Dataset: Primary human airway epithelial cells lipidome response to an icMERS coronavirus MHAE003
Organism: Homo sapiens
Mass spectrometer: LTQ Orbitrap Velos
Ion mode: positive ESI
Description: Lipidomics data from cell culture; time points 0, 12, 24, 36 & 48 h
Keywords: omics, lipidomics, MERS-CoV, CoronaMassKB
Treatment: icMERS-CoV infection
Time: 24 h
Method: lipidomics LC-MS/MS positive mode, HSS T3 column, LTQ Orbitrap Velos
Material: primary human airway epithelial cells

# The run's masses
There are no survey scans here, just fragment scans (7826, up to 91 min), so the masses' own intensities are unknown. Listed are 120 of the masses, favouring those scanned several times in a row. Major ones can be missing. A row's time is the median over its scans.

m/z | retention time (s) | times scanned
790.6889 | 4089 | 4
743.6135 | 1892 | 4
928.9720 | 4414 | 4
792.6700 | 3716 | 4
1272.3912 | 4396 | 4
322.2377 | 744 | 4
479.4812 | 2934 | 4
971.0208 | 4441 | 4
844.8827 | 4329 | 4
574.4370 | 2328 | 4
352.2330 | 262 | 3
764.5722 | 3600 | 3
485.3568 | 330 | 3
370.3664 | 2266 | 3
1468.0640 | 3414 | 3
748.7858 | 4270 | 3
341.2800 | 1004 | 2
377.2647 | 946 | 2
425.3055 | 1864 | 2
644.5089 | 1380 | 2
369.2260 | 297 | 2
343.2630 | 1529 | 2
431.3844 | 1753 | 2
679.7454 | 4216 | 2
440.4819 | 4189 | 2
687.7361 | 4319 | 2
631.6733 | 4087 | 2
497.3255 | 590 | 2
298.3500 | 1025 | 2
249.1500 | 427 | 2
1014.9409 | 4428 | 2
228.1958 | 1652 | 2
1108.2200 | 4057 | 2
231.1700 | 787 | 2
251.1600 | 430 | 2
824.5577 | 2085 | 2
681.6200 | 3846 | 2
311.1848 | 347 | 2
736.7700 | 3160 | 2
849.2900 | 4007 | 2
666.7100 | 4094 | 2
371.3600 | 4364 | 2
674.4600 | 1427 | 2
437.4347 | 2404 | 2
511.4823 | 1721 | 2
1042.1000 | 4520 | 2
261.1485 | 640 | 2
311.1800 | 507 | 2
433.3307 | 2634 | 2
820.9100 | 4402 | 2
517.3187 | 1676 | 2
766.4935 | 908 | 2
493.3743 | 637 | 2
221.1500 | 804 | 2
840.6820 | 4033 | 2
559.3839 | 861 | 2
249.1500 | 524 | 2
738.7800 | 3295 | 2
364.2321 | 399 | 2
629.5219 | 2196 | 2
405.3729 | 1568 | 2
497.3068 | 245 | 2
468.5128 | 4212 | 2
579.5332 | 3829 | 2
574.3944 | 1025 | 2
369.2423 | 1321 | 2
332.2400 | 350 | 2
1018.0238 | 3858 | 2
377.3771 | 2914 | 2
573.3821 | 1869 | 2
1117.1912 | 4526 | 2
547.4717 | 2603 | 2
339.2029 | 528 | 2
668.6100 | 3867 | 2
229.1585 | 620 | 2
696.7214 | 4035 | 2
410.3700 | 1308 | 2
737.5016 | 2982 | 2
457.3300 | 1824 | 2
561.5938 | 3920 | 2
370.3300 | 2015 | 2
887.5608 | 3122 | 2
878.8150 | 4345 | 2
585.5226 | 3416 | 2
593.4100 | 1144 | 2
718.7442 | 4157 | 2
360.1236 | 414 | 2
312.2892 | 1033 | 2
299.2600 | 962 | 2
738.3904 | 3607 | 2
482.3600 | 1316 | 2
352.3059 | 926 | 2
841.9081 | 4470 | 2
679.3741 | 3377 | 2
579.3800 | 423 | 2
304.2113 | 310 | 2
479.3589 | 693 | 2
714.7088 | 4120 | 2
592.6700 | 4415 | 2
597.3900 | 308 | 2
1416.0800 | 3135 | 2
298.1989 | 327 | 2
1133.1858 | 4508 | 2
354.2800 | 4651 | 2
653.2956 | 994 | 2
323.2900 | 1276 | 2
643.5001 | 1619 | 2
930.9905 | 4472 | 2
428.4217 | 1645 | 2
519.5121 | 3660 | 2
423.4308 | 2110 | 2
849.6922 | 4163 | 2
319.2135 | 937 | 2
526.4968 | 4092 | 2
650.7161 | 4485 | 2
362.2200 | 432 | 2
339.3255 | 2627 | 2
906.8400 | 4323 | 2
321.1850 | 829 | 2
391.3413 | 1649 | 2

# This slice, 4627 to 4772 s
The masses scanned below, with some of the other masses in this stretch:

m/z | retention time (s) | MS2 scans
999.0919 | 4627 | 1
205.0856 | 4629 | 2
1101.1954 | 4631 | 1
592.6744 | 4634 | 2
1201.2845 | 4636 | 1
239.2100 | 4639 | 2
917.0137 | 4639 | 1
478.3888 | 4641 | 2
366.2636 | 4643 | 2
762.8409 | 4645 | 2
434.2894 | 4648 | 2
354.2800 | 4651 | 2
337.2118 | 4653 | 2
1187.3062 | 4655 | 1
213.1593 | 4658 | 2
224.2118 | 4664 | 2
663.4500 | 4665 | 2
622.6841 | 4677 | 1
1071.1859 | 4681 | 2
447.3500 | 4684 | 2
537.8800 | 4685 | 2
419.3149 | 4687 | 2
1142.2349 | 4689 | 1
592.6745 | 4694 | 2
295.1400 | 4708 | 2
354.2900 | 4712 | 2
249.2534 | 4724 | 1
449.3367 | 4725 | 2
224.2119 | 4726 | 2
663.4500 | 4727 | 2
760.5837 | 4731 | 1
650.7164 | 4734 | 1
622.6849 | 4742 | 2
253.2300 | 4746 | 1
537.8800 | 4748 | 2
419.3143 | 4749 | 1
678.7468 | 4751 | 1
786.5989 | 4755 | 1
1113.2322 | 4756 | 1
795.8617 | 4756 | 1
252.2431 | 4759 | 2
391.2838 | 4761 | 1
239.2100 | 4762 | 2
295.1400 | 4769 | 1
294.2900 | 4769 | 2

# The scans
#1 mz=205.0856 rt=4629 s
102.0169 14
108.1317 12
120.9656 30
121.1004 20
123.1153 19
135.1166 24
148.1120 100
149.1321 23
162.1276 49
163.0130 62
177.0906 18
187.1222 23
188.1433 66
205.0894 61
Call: Best ion formula, uncertain: C12H13O3+. This scan alone may not settle the call.

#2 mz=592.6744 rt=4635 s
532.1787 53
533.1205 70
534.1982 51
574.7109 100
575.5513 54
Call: Best ion formula, uncertain: C41H86N+. This scan alone may not settle the call.

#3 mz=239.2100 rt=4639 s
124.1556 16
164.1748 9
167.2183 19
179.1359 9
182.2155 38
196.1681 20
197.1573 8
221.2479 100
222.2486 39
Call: Composition C14H27N2O+; not identified further. This scan alone may not settle the call. Much of the strong signal is not assigned to this ion.

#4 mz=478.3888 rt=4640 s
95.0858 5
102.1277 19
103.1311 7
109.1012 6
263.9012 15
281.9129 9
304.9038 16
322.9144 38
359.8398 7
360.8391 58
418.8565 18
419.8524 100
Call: Low-mass fragments fit 109.1012 C8H13+, 102.1277 C6H16N+.

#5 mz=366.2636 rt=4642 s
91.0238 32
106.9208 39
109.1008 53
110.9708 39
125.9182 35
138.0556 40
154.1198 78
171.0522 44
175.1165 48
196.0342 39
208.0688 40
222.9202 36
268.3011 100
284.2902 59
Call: Best ion formula, uncertain: C21H36NO4+. This scan alone may not settle the call.

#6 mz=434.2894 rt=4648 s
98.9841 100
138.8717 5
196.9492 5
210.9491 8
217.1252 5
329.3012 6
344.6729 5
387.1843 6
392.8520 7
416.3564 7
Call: Best ion formula, uncertain: C25H40NO5+. This scan alone may not settle the call.

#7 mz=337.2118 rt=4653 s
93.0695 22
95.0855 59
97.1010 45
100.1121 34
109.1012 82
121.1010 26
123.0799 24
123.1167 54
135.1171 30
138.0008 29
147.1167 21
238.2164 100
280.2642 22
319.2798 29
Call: Low-mass fragments fit 147.1167 C11H15+, 135.1171 C10H15+, 123.1167 C9H15+, 121.1010 C9H13+, 109.1012 C8H13+, 100.1121 C6H14N+, 97.1010 C7H13+, 95.0855 C7H11+, 93.0695 C7H9+. Candidate ion formulas, none certain: C18H29N2O4+, score 0.28.

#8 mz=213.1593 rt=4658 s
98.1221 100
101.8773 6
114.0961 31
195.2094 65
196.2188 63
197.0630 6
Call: Best ion formula, uncertain: C11H21N2O2+. This scan alone may not settle the call. Much of the strong signal is not assigned to this ion.

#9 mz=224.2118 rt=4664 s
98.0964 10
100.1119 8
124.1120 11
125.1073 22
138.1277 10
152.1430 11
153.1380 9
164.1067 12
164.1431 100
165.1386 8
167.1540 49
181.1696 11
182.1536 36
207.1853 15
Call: Ion C13H26N3+, likely [M+H]+ of C13H25N3; structure open. Confidence 0.87.
Annotated peaks: 207.1853: C13H23N2+; 181.1696: C11H21N2+; 167.1540: C10H19N2+; 165.1386: C10H17N2+; 164.1431: C11H18N+; 153.1380: C9H17N2+; 152.1430: C10H18N+; 138.1277: C9H16N+; 125.1073: C7H13N2+; 124.1120: C8H14N+; 100.1119: C6H14N+; 98.0964: C6H12N+
Chance of each structure for C13H25N3 [M+H]+: CC(C)C1N2CC3(C)CN1CC(C)(C2)C3N, p=11%; none of these, p=89%

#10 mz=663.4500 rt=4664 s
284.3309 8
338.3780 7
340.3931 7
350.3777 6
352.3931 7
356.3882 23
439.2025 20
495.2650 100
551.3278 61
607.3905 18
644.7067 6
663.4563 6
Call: [M+H]+ of C42H63O4P, probably Tris(2,4-di-tert-butylphenyl)phosphate, CC(C)(C)c1ccc(OP(=O)(Oc2ccc(C(C)(C)C)cc2C(C)(C)C)Oc2ccc(C(C)(C)C)cc2C(C)(C)C)c(C(C)(C)C)c1. Confidence 0.77.
Annotated peaks: 663.4563: precursor; 607.3905: C38H56O4P+; 551.3278: C34H48O4P+; 495.2650: C30H40O4P+; 439.2025: C26H32O4P+
Chance of each structure for C42H63O4P [M+H]+: Tris(2,4-di-tert-butylphenyl)phosphate, CC(C)(C)c1ccc(OP(=O)(Oc2ccc(C(C)(C)C)cc2C(C)(C)C)Oc2ccc(C(C)(C)C)cc2C(C)(C)C)c(C(C)(C)C)c1, p=77%; tris(3,5-ditert-butylphenyl) phosphate, CC(C)(C)c1cc(OP(=O)(Oc2cc(C(C)(C)C)cc(C(C)(C)C)c2)Oc2cc(C(C)(C)C)cc(C(C)(C)C)c2)cc(C(C)(C)C)c1, p=4%; none of these, p=19%

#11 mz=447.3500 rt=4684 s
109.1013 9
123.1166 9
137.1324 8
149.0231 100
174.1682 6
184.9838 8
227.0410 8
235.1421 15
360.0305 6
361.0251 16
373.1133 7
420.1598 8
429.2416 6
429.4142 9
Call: Low-mass fragments fit 137.1324 C10H17+, 123.1166 C9H15+, 109.1013 C8H13+.

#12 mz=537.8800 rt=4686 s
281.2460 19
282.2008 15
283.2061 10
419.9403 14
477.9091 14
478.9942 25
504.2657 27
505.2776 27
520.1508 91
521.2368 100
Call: Reads as inorganic or metal-containing ion. This scan alone may not settle the call. Confidence 0.78.

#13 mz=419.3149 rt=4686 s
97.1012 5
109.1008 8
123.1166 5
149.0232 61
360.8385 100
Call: Ion C26H43O4+, likely [M+H]+ of C26H42O4; structure open. Much of the strong signal is not assigned to this ion.

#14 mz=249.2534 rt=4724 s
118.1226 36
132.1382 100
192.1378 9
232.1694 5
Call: Low-mass fragments fit 132.1382 C7H18NO+, 118.1226 C6H16NO+.

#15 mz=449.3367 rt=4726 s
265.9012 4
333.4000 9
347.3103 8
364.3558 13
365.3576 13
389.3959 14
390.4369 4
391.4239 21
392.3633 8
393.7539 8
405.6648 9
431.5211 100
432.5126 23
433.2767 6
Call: Best ion formula, uncertain: C26H45N2O4+. This scan alone may not settle the call. Much of the strong signal is not assigned to this ion.

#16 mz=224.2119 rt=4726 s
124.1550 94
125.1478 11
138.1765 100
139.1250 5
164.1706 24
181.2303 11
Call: Composition C13H26N3+; not identified further. This scan alone may not settle the call. Much of the strong signal is not assigned to this ion.

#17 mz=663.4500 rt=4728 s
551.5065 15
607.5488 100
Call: Composition C42H64O4P+; not identified further. This scan alone may not settle the call. Much of the strong signal is not assigned to this ion.

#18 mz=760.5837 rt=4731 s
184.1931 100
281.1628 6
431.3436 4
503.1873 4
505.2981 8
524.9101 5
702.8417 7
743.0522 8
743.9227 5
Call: Composition C42H83NO8P+; not identified further. This scan alone may not settle the call. Much of the strong signal is not assigned to this ion.

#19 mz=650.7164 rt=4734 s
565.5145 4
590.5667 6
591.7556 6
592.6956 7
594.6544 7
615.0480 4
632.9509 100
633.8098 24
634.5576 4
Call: Reads as inorganic or metal-containing ion. Confidence 0.65.

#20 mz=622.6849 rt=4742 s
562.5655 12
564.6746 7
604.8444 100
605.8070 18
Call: Best ion formula, uncertain: C42H88NO+. This scan alone may not settle the call.

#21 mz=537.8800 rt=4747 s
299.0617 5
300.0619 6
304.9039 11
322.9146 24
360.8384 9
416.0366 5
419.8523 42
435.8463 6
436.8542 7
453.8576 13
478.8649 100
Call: Reads as inorganic or metal-containing ion. Confidence 0.80.

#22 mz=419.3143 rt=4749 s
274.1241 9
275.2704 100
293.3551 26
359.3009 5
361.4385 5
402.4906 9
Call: Best ion formula, uncertain: C26H43O4+. This scan alone may not settle the call. Much of the strong signal is not assigned to this ion.

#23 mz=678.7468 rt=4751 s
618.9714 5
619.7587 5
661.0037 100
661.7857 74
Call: Reads as inorganic or metal-containing ion. This scan alone may not settle the call. Confidence 0.54.

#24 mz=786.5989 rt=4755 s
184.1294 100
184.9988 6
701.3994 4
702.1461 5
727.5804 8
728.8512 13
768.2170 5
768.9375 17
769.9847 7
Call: Best ion formula, uncertain: C44H85NO8P+. Much of the strong signal is not assigned to this ion.

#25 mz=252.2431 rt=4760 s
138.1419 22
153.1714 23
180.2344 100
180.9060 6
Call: Composition C15H30N3+; not identified further. This scan alone may not settle the call. Much of the strong signal is not assigned to this ion.

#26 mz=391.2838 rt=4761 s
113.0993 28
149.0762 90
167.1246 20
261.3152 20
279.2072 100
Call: Best ion formula, uncertain: C24H39O4+. This scan alone may not settle the call. Much of the strong signal is not assigned to this ion.

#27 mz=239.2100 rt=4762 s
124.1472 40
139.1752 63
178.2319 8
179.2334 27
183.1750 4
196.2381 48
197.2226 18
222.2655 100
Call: Composition C14H27N2O+; not identified further. This scan alone may not settle the call. Much of the strong signal is not assigned to this ion.

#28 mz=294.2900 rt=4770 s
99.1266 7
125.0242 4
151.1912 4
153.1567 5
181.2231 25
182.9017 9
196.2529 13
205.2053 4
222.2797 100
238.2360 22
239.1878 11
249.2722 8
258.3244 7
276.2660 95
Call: Composition C18H36N3+; not identified further. This scan alone may not settle the call. Much of the strong signal is not assigned to this ion.

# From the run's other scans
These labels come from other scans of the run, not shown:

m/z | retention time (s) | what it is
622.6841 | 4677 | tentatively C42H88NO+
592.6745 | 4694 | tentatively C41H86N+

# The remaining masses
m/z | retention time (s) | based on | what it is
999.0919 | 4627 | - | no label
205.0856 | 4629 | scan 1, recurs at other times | tentatively C12H13O3+ (perhaps background, or a peak's tail)
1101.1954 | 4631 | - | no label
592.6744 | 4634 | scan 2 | tentatively C41H86N+
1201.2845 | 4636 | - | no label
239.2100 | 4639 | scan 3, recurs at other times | probably C14H27N2O+ (the spectrum may be mixed) (perhaps background, or a peak's tail)
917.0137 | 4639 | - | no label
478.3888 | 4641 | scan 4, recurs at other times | no label (perhaps background, or a peak's tail)
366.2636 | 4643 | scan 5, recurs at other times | tentatively C21H36NO4+ (perhaps background, or a peak's tail)
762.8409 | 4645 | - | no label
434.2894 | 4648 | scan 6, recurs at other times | tentatively C25H40NO5+ (perhaps background, or a peak's tail)
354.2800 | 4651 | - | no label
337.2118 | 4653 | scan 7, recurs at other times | no label (perhaps background, or a peak's tail)
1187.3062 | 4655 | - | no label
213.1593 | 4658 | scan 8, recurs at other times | tentatively C11H21N2O2+ (the spectrum may be mixed) (perhaps background, or a peak's tail)
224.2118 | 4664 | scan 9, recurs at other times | probably C13H25N3 [M+H]+ (perhaps background, or a peak's tail)
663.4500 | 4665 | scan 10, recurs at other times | likely Tris(2,4-di-tert-butylphenyl)phosphate, C42H63O4P [M+H]+, usually a lab contaminant (perhaps background, or a peak's tail)
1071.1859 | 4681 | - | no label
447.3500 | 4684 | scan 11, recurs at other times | no label (perhaps background, or a peak's tail)
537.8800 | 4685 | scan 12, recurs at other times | probably an inorganic or metal-containing ion (perhaps background, or a peak's tail)
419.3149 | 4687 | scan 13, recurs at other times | probably C26H42O4 [M+H]+ (the spectrum may be mixed) (perhaps background, or a peak's tail)
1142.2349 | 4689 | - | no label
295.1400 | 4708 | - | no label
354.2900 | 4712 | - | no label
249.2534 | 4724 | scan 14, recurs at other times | no label (perhaps background, or a peak's tail)
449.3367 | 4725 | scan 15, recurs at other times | tentatively C26H45N2O4+ (the spectrum may be mixed) (perhaps background, or a peak's tail)
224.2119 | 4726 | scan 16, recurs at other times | probably C13H26N3+ (the spectrum may be mixed) (perhaps background, or a peak's tail)
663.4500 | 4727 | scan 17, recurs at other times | probably C42H64O4P+ (the spectrum may be mixed) (perhaps background, or a peak's tail)
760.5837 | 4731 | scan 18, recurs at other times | probably C42H83NO8P+ (the spectrum may be mixed) (perhaps background, or a peak's tail)
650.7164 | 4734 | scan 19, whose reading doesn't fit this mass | no label
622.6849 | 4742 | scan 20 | tentatively C42H88NO+
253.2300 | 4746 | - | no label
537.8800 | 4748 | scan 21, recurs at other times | probably an inorganic or metal-containing ion (perhaps background, or a peak's tail)
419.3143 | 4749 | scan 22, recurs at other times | tentatively C26H43O4+ (the spectrum may be mixed) (perhaps background, or a peak's tail)
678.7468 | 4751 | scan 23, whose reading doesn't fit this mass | no label
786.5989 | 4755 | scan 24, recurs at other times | tentatively C44H85NO8P+ (the spectrum may be mixed) (perhaps background, or a peak's tail)
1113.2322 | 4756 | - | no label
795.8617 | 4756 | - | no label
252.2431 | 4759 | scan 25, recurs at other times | probably C15H30N3+ (the spectrum may be mixed) (perhaps background, or a peak's tail)
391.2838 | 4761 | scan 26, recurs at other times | tentatively C24H39O4+ (the spectrum may be mixed) (perhaps background, or a peak's tail)
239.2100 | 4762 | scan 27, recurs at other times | probably C14H27N2O+ (the spectrum may be mixed) (perhaps background, or a peak's tail)
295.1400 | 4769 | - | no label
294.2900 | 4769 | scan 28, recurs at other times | probably C18H36N3+ (the spectrum may be mixed) (perhaps background, or a peak's tail)